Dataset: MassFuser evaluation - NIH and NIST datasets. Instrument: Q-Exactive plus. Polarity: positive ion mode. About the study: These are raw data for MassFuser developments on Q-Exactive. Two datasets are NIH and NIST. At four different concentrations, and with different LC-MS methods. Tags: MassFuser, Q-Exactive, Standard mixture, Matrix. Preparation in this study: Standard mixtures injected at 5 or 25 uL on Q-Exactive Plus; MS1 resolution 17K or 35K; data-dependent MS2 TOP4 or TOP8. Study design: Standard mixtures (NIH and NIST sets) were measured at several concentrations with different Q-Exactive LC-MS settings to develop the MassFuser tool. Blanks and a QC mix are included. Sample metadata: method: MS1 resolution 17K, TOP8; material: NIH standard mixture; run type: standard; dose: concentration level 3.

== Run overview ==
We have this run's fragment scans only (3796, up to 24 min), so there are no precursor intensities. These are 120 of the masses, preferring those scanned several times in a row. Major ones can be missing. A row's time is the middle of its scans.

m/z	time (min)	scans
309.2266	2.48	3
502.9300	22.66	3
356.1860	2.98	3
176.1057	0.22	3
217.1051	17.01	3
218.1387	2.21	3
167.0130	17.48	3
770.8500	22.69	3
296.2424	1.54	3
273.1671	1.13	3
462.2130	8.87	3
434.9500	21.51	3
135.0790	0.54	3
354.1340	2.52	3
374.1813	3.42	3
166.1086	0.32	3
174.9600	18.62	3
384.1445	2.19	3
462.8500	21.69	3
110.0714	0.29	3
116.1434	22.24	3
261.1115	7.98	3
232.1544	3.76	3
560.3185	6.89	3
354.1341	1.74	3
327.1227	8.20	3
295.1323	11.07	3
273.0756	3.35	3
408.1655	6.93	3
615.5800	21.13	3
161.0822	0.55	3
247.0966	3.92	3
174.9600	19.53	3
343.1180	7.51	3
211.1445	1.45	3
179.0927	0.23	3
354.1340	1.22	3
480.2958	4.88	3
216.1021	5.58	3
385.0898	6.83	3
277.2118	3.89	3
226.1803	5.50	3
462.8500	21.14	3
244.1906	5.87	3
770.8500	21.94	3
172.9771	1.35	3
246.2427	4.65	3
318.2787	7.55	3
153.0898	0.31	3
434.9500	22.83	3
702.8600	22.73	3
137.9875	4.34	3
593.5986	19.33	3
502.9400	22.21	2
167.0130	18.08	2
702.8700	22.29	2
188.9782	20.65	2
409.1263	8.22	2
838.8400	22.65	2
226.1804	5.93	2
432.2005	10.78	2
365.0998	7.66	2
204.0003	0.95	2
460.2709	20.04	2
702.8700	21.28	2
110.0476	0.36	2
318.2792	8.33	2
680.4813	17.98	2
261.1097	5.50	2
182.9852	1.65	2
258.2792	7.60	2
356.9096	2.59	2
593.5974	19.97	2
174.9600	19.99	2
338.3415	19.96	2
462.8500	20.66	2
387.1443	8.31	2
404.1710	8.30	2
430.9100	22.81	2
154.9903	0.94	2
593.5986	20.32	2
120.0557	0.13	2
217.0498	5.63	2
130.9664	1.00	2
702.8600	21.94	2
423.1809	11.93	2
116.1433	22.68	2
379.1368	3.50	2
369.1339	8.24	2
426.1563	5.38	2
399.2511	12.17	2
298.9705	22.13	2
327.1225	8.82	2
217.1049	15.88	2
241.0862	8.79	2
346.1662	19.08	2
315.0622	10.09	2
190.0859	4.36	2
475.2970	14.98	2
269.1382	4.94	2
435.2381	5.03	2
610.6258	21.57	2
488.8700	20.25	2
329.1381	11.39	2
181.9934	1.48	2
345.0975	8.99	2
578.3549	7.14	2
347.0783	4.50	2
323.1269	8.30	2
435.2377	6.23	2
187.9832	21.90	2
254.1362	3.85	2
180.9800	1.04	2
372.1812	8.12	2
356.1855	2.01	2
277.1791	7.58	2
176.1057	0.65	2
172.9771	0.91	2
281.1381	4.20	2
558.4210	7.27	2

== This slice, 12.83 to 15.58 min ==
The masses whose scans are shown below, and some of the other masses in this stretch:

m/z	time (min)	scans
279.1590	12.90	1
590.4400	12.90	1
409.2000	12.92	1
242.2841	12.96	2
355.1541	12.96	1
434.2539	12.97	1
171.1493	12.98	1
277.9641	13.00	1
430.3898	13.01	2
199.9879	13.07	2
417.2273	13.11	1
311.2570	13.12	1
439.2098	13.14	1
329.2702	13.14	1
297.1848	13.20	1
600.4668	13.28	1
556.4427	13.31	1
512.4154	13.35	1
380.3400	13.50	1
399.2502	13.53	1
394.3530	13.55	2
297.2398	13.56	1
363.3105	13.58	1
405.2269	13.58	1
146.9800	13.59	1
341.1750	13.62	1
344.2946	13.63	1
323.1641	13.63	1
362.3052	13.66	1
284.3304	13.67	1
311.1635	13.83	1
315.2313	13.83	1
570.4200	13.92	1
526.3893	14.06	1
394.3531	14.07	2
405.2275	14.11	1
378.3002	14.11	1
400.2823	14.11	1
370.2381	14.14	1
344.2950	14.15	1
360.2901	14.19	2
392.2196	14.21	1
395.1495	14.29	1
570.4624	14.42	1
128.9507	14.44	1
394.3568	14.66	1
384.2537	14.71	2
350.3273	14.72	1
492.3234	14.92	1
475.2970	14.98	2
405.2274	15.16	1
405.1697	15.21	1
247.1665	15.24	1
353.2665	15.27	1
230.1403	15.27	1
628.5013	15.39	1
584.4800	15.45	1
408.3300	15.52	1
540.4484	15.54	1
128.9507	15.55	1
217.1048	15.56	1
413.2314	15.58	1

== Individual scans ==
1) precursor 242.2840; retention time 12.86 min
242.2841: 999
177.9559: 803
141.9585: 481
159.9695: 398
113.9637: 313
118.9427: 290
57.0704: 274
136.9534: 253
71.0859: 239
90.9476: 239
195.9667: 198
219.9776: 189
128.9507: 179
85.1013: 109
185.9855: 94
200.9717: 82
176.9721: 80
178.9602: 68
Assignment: Tentative composition C16H36N+. Much of the strong signal is not assigned to this ion.

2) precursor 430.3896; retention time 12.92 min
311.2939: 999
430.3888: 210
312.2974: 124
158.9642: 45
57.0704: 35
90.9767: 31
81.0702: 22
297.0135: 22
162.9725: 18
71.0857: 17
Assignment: Tentatively bis(2-hydroxyethyl)-methyl-(2-octadecanoyloxyethyl)azanium, CCCCCCCCCCCCCCCCCC(=O)OCC[N+](C)(CCO)CCO or a related isomer (C25H52NO4, [M]+).
Peak formulas, by exact mass: 311.2939 C20H39O2+; 430.3888 C25H52NO4+ precursor

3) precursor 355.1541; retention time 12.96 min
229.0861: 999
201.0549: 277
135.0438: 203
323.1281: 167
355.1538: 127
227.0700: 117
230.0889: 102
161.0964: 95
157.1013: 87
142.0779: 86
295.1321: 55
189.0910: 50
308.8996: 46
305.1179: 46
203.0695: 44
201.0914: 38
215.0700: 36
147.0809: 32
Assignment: Composition C21H23O5+; not identified further. Class: Coumarins and derivatives.
Peak formulas, by exact mass: 135.0438 C8H7O2+; 157.1013 C12H13+; 161.0964 C11H13O+; 189.0910 C12H13O2+; 201.0549 C12H9O3+; 203.0695 C12H11O3+; 227.0700 C14H11O3+; 229.0861 C14H13O3+; 295.1321 C19H19O3+ loss of C2H4O2; 305.1179 C20H17O3+; 323.1281 C20H19O4+ loss of CH4O; 355.1538 C21H23O5+ precursor

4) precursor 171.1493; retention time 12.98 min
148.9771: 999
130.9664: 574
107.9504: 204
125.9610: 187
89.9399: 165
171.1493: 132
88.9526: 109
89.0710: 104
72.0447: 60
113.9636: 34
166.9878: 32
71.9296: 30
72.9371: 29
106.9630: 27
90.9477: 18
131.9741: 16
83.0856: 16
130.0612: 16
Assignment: Tentative composition C9H19N2O+. Much of the strong signal is not assigned to this ion.

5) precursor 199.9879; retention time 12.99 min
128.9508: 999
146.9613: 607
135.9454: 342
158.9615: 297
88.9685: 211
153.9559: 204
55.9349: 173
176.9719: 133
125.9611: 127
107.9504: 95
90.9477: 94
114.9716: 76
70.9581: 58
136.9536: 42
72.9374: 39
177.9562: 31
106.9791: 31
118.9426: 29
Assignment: Likely inorganic or metal-containing ion.

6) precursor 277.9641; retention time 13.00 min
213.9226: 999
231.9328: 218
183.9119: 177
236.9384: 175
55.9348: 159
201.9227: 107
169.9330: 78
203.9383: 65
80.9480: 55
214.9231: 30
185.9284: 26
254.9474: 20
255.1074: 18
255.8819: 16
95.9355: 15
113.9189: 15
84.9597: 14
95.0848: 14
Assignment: Likely inorganic or metal-containing ion.

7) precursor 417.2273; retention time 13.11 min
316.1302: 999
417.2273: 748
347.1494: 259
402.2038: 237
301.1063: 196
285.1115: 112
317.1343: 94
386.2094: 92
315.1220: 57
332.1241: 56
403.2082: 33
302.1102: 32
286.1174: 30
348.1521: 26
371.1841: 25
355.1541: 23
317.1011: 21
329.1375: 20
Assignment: Putatively schisandrin A (C24H32O6, [M+H]+): COc1cc2c(c(OC)c1OC)-c1c(cc(OC)c(OC)c1OC)CC(C)C(C)C2. Compound class: Tannins.
Peak formulas, by exact mass: 285.1115 C17H17O4+; 301.1063 C17H17O5+; 315.1220 C18H19O5+; 316.1302 C18H20O5+•; 317.1011 C17H17O6+; 329.1375 C19H21O5+ loss of C5H12O; 347.1494 C19H23O6+ loss of C5H10; 355.1541 C21H23O5+; 371.1841 C22H27O5+ loss of C2H6O; 402.2038 C23H30O6+•; 417.2273 C24H33O6+ precursor

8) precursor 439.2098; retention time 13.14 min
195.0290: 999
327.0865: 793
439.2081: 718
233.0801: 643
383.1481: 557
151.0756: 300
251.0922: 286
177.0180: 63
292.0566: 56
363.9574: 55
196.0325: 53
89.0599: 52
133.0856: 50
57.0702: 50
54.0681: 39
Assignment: Elutes with scan 7, and together they fit one molecule, C24H32O6, as [M+H]+ there and [M+Na]+ here. Best structure, with high confidence: schisandrin A, COc1cc2c(c(OC)c1OC)-c1c(cc(OC)c(OC)c1OC)CC(C)C(C)C2 (C24H32O6, [M+Na]+). Class: Tannins. This ion alone may not settle the call.
Peak formulas, by exact mass: 57.0702 C4H9+; 151.0756 C9H11O2+; 177.0180 C9H5O4+; 195.0290 C9H7O5+; 233.0801 C13H13O4+; 251.0922 C13H15O5+; 383.1481 C20H24NaO6+ loss of C4H8; 439.2081 C24H32NaO6+ precursor

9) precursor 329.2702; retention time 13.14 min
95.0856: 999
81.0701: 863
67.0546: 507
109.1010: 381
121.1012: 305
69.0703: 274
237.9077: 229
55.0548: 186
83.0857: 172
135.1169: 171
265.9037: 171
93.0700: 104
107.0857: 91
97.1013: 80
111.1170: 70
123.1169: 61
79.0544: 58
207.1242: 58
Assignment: Ion C19H37O4+, likely [M+H]+ of C19H36O4; structure open. Class: Fatty Acyls.
Peak formulas, by exact mass: 55.0548 C4H7+; 67.0546 C5H7+; 69.0703 C5H9+; 79.0544 C6H7+; 81.0701 C6H9+; 83.0857 C6H11+; 93.0700 C7H9+; 95.0856 C7H11+; 97.1013 C7H13+; 107.0857 C8H11+; 109.1010 C8H13+; 111.1170 C8H15+; 121.1012 C9H13+; 123.1169 C9H15+; 135.1169 C10H15+

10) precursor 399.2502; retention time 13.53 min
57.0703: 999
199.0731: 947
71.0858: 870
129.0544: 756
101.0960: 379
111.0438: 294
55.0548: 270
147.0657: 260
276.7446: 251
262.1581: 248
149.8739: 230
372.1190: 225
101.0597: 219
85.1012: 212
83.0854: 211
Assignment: Tentative formulas, best first: C18H40O7P+ 0.42. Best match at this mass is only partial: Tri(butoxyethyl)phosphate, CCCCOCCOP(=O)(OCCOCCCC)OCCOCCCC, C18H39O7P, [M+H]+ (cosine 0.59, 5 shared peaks).

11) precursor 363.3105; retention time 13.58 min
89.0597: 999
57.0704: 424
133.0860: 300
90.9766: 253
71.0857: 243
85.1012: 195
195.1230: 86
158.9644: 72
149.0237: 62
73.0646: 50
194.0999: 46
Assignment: Formula C20H42O5, ion [M+H]+. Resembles 3,6,9,12-Tetraoxatetracosan-1-ol (C(COCCO)OCCOCCOCCCCCCCCCCCC) but not peak for peak; possibly an isomer. Chain, branch and double-bond positions are not determined.
Peak formulas, by exact mass: 57.0704 C4H9+; 71.0857 C5H11+; 73.0646 C4H9O+; 85.1012 C6H13+; 195.1230 C8H19O5+

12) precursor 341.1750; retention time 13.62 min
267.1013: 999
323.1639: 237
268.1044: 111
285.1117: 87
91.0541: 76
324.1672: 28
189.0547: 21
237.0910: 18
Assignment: [M+H]+ of 2-hydroxy-4-methoxy-3-(3-methylbut-2-enyl)-6-(2-phenylethyl)benzoic acid (C21H24O4); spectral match. COc1cc(CCc2ccccc2)c(C(=O)O)c(O)c1CC=C(C)C. Compound class: Phenylpropanoids and polyketides > Stilbenes.
Peak formulas, by exact mass: 91.0541 C7H7+ benzyl/tropylium; 189.0547 C11H9O3+; 237.0910 C16H13O2+; 267.1013 C17H15O3+ loss of C4H10O; 285.1117 C17H17O4+ (piece *Cc1c(OC)cc(CCc2ccccc2)c(C(=O)O)c1O); 323.1639 C21H23O3+ loss of H2O

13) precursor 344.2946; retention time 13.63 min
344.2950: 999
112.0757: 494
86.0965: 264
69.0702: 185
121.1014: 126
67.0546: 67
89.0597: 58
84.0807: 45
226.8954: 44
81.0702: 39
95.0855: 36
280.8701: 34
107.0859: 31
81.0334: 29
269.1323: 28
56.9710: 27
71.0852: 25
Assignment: Tentative composition C23H38NO+.
Peak formulas, by exact mass: 67.0546 C5H7+; 69.0702 C5H9+; 71.0852 C5H11+; 81.0334 C5H5O+; 81.0702 C6H9+; 84.0807 C5H10N+; 86.0965 C5H12N+; 95.0855 C7H11+; 107.0859 C8H11+; 112.0757 C6H10NO+; 121.1014 C9H13+; 344.2950 C23H38NO+ precursor

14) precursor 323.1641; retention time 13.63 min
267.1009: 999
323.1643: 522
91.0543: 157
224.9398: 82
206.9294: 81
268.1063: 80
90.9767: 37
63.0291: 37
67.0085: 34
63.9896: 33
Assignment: Comes out with scan 12, and the two masses fit one molecule, C21H24O4, as [M+H]+ there and [M+H-H2O]+ here. That would make the ion C21H23O3+.
Peak formulas, by exact mass: 91.0543 C7H7+; 267.1009 C17H15O3+ loss of C4H8; 323.1643 C21H23O3+ precursor

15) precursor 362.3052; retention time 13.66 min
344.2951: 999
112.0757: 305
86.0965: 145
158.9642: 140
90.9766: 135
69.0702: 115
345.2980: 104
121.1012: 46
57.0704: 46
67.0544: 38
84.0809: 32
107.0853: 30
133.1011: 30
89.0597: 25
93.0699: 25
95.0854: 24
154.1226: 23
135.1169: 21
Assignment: Composition C23H40NO2+; not identified further.
Peak formulas, by exact mass: 57.0704 C4H9+; 69.0702 C5H9+; 86.0965 C5H12N+; 112.0757 C6H10NO+; 121.1012 C9H13+; 344.2951 C23H38NO+ loss of H2O

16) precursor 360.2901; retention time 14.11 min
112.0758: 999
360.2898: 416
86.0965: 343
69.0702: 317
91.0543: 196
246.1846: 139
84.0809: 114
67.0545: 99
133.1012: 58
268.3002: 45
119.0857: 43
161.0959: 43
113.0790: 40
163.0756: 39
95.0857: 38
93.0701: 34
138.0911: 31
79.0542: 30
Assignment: Composition C23H38NO2+; not identified further.
Peak formulas, by exact mass: 67.0545 C5H7+; 69.0702 C5H9+; 84.0809 C5H10N+; 86.0965 C5H12N+; 91.0543 C7H7+; 112.0758 C6H10NO+; 119.0857 C9H11+; 133.1012 C10H13+; 161.0959 C11H13O+; 246.1846 C16H24NO+; 360.2898 C23H38NO2+ precursor

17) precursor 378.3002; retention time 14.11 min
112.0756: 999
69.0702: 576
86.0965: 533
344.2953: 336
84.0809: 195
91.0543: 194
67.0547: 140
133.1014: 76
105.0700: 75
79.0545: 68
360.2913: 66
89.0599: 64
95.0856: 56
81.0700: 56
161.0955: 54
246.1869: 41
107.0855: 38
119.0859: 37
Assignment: Composition C23H40NO3+; not identified further.
Peak formulas, by exact mass: 67.0547 C5H7+; 69.0702 C5H9+; 79.0545 C6H7+; 81.0700 C6H9+; 84.0809 C5H10N+; 86.0965 C5H12N+; 91.0543 C7H7+; 95.0856 C7H11+; 105.0700 C8H9+; 112.0756 C6H10NO+; 133.1014 C10H13+; 161.0955 C11H13O+; 360.2913 C23H38NO2+ loss of H2O

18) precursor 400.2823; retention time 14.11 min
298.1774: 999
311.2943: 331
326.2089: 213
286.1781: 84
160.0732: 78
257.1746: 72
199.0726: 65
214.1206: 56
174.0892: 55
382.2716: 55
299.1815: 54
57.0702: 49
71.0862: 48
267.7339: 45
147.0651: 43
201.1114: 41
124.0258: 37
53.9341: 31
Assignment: A weak lead: FA 18:3;O2 amide of piperidine, C23H39NO3, [M+Na]+. This ion alone may not settle the call.
Peak formulas, by exact mass: 57.0702 C4H9+; 71.0862 C5H11+; 160.0732 C8H11NNaO+; 174.0892 C9H13NNaO+; 199.0726 C11H12NaO2+; 214.1206 C12H17NNaO+; 286.1781 C16H25NNaO2+; 298.1774 C17H25NNaO2+; 326.2089 C19H29NNaO2+ loss of C4H10O; 382.2716 C23H37NNaO2+ loss of H2O

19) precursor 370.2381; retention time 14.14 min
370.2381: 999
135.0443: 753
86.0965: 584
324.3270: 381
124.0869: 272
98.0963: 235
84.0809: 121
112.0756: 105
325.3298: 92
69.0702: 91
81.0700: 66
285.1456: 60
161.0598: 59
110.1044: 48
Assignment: Ion C23H32NO3+, likely [M+H]+ of C23H31NO3; structure open. Class: Benzodioxoles.
Peak formulas, by exact mass: 69.0702 C5H9+; 81.0700 C6H9+; 84.0809 C5H10N+; 86.0965 C5H12N+; 98.0963 C6H12N+; 112.0756 C6H10NO+; 135.0443 C8H7O2+; 161.0598 C10H9O2+; 370.2381 C23H32NO3+ precursor
Chance of each structure for C23H31NO3 [M+H]+: O=C(C=CCCCCCCC=Cc1ccc2c(c1)OCO2)N1CCCCC1, p=47%; other, p=53%

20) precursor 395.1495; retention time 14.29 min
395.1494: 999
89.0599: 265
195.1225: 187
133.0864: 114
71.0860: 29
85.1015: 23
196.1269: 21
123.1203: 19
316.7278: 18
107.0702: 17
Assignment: The ion is best explained as C23H23O6+.
Peak formulas, by exact mass: 71.0860 C5H11+; 85.1015 C6H13+; 107.0702 C4H11O3+; 395.1494 C23H23O6+ precursor

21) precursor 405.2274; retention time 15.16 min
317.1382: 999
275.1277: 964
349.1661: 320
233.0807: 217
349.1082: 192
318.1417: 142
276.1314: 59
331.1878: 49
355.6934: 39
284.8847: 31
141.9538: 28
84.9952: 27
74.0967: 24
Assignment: Ion C23H33O6+, likely [M+H]+ of C23H32O6; structure open. Class: Benzopyrans.
Peak formulas, by exact mass: 233.0807 C13H13O4+; 275.1277 C16H19O4+; 317.1382 C18H21O5+ loss of C5H12O; 349.1661 C19H25O6+ loss of C4H8
Chance of each structure for C23H32O6 [M+H]+: CCCC(CC(=O)OC)c1c(O)c(CC=C(C)C)c(O)c2c1OC(C)C(C)C2=O, p=16%; CCCC(CC(=O)OC)c1c2c(c(O)c3c1OC(C)C(C)C3=O)CCC(C)(C)O2, p=8%; other, p=76%

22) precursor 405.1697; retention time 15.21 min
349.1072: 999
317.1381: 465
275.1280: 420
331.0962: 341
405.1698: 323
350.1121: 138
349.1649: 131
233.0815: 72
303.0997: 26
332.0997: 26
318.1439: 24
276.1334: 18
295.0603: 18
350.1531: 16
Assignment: C25H24O5, [M+H]+: osajin or an isomer (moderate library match). CC(C)=CCc1c2c(c3occ(-c4ccc(O)cc4)c(=O)c3c1O)C=CC(C)(C)O2. Class: Phenylpropanoids and polyketides / Isoflavonoids.
Peak formulas, by exact mass: 295.0603 C17H11O5+; 331.0962 C21H15O4+ loss of C4H10O; 349.1072 C21H17O5+ loss of C4H8; 405.1698 C25H25O5+ precursor

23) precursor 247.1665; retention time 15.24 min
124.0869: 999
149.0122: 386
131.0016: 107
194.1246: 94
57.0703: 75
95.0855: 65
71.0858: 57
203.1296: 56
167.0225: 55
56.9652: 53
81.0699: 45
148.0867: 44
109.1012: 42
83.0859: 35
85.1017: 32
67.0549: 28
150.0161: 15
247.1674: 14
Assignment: Tentative composition C12H19N6+. This spectrum alone may not be enough to confirm it.
Peak formulas, by exact mass: 57.0703 C4H9+; 71.0858 C5H11+; 81.0699 C6H9+; 95.0855 C7H11+; 109.1012 C8H13+; 124.0869 C6H10N3+; 148.0867 C8H10N3+ loss of C4H9N3; 203.1296 C11H15N4+ loss of CH4N2; 247.1674 C12H19N6+ precursor

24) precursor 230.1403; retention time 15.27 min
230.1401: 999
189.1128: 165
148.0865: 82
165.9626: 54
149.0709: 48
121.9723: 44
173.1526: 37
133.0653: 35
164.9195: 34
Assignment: Tentative composition C12H16N5+. This spectrum alone may not be enough to confirm it.

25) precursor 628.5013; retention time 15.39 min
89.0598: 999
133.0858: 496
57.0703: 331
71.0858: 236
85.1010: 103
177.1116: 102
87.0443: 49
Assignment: Ion C32H70NO10+, likely [M+NH4]+ of C32H66O10; structure open. Class: Organooxygen compounds.
Peak formulas, by exact mass: 57.0703 C4H9+; 71.0858 C5H11+; 85.1010 C6H13+; 87.0443 C4H7O2+; 89.0598 C4H9O2+; 133.0858 C6H13O3+; 177.1116 C8H17O4+
Chance of each structure for C32H66O10 [M+NH4]+: CCCCCCCCCCCCCCOCCOCCOCCOCCOCCOCCOCCOCCOCCO, p=50%; other, p=50%

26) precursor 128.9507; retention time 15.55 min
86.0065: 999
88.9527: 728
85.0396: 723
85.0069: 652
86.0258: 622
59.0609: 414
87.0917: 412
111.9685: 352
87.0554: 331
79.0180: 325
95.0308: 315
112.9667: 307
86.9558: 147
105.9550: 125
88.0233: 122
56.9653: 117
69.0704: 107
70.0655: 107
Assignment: No confident formula. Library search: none.

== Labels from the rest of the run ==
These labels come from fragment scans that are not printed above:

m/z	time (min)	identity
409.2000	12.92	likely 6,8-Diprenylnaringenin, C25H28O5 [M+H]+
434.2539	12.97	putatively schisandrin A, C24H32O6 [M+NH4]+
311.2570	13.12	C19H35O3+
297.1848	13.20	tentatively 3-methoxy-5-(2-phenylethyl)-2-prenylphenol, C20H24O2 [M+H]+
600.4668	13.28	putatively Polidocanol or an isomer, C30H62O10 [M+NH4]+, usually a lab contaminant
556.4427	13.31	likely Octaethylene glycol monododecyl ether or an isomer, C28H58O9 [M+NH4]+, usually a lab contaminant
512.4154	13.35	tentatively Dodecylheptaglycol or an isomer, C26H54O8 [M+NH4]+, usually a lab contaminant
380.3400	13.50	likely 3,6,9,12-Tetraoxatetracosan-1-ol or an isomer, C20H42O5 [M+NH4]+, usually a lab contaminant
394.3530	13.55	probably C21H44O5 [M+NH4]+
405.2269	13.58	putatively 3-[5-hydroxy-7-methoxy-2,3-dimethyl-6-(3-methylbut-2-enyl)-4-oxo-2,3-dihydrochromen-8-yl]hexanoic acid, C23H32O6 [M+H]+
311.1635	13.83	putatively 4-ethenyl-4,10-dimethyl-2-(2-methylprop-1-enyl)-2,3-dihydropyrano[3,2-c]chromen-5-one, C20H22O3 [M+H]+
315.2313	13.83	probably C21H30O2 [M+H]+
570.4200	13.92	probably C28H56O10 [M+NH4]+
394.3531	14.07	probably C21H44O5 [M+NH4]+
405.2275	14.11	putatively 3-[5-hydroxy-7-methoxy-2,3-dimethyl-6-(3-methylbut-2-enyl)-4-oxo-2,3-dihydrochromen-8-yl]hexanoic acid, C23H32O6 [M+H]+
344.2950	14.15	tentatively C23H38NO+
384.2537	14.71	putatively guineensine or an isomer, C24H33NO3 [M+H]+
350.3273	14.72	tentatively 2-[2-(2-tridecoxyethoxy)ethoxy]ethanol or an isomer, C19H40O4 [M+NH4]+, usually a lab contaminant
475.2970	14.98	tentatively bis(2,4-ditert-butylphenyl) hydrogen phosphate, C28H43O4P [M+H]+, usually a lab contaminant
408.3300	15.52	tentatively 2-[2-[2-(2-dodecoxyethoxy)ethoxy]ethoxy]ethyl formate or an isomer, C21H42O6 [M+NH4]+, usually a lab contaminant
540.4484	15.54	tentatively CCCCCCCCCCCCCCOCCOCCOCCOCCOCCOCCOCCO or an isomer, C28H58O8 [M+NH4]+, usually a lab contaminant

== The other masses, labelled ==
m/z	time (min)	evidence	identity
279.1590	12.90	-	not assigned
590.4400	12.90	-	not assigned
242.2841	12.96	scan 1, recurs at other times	tentatively C16H36N+ (the spectrum may be mixed) (perhaps background, or a peak's tail)
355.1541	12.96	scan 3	C21H23O5+
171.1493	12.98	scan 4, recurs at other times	tentatively C9H19N2O+ (the spectrum may be mixed) (perhaps background, or a peak's tail)
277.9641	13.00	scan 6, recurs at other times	probably an inorganic or metal-containing ion (perhaps background, or a peak's tail)
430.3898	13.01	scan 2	tentatively bis(2-hydroxyethyl)-methyl-(2-octadecanoyloxyethyl)azanium or an isomer, C25H52NO4 [M]+, usually a lab contaminant
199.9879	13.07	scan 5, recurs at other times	probably an inorganic or metal-containing ion (perhaps background, or a peak's tail)
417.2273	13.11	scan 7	putatively schisandrin A, C24H32O6 [M+H]+
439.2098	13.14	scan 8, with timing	probably [M+Na]+ of the molecule that gives 417.2273 (putatively schisandrin A)
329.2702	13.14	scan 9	probably C19H36O4 [M+H]+
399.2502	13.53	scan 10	not assigned
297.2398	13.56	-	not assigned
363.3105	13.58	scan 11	tentatively 3,6,9,12-Tetraoxatetracosan-1-ol or an isomer, C20H42O5 [M+H]+, usually a lab contaminant
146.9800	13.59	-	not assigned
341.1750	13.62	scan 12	putatively 2-hydroxy-4-methoxy-3-(3-methylbut-2-enyl)-6-(2-phenylethyl)benzoic acid, C21H24O4 [M+H]+
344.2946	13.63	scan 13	tentatively C23H38NO+
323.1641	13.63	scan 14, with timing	probably [M+H-H2O]+ of the molecule that gives 341.1750 (C21H24O4)
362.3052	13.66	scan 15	C23H40NO2+
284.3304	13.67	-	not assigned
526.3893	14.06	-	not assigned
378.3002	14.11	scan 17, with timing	probably [M+H]+ of the molecule that gives 400.2823 (tentatively FA 18:3;O2 amide of piperidine)
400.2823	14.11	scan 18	tentatively FA 18:3;O2 amide of piperidine, C23H39NO3 [M+Na]+
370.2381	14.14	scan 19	probably C23H31NO3 [M+H]+
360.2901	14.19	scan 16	C23H38NO2+
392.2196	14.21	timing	probably [M+Na]+ of the molecule that gives 370.2381 (C23H31NO3)
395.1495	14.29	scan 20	C23H23O6+
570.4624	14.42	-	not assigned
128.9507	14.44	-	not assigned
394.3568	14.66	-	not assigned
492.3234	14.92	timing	probably [M+NH4]+ of the molecule that gives 475.2970 (C28H43O4P), usually a lab contaminant
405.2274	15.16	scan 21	probably C23H32O6 [M+H]+
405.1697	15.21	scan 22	tentatively osajin or an isomer, C25H24O5 [M+H]+
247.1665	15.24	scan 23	tentatively C12H19N6+
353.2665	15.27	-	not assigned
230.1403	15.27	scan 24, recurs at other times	tentatively C12H16N5+ (perhaps background, or a peak's tail)
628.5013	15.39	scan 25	probably C32H66O10 [M+NH4]+
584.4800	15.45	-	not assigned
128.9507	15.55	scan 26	not assigned
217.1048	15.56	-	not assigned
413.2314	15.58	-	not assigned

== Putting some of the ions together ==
- At 13.11 min, 2 masses probably come from one molecule, putatively schisandrin A (C24H32O6): 417.2273 [M+H]+ and 439.2098 [M+Na]+.
- At 13.62 min, 2 masses probably come from one molecule, putatively 2-hydroxy-4-methoxy-3-(3-methylbut-2-enyl)-6-(2-phenylethyl)benzoic acid (C21H24O4): 341.1750 [M+H]+ and 323.1641 [M+H-H2O]+.
- At 14.11 min, 2 masses probably come from one molecule, tentatively FA 18:3;O2 amide of piperidine (C23H39NO3): 400.2823 [M+Na]+ and 378.3002 [M+H]+.
- At 14.14 min, 2 masses probably come from one molecule, C23H31NO3: 370.2381 [M+H]+ and 392.2196 [M+Na]+.
- At 14.98 min, 2 masses probably come from one molecule, tentatively bis(2,4-ditert-butylphenyl) hydrogen phosphate (C28H43O4P), usually a lab contaminant: 475.2970 [M+H]+ and 492.3234 [M+NH4]+.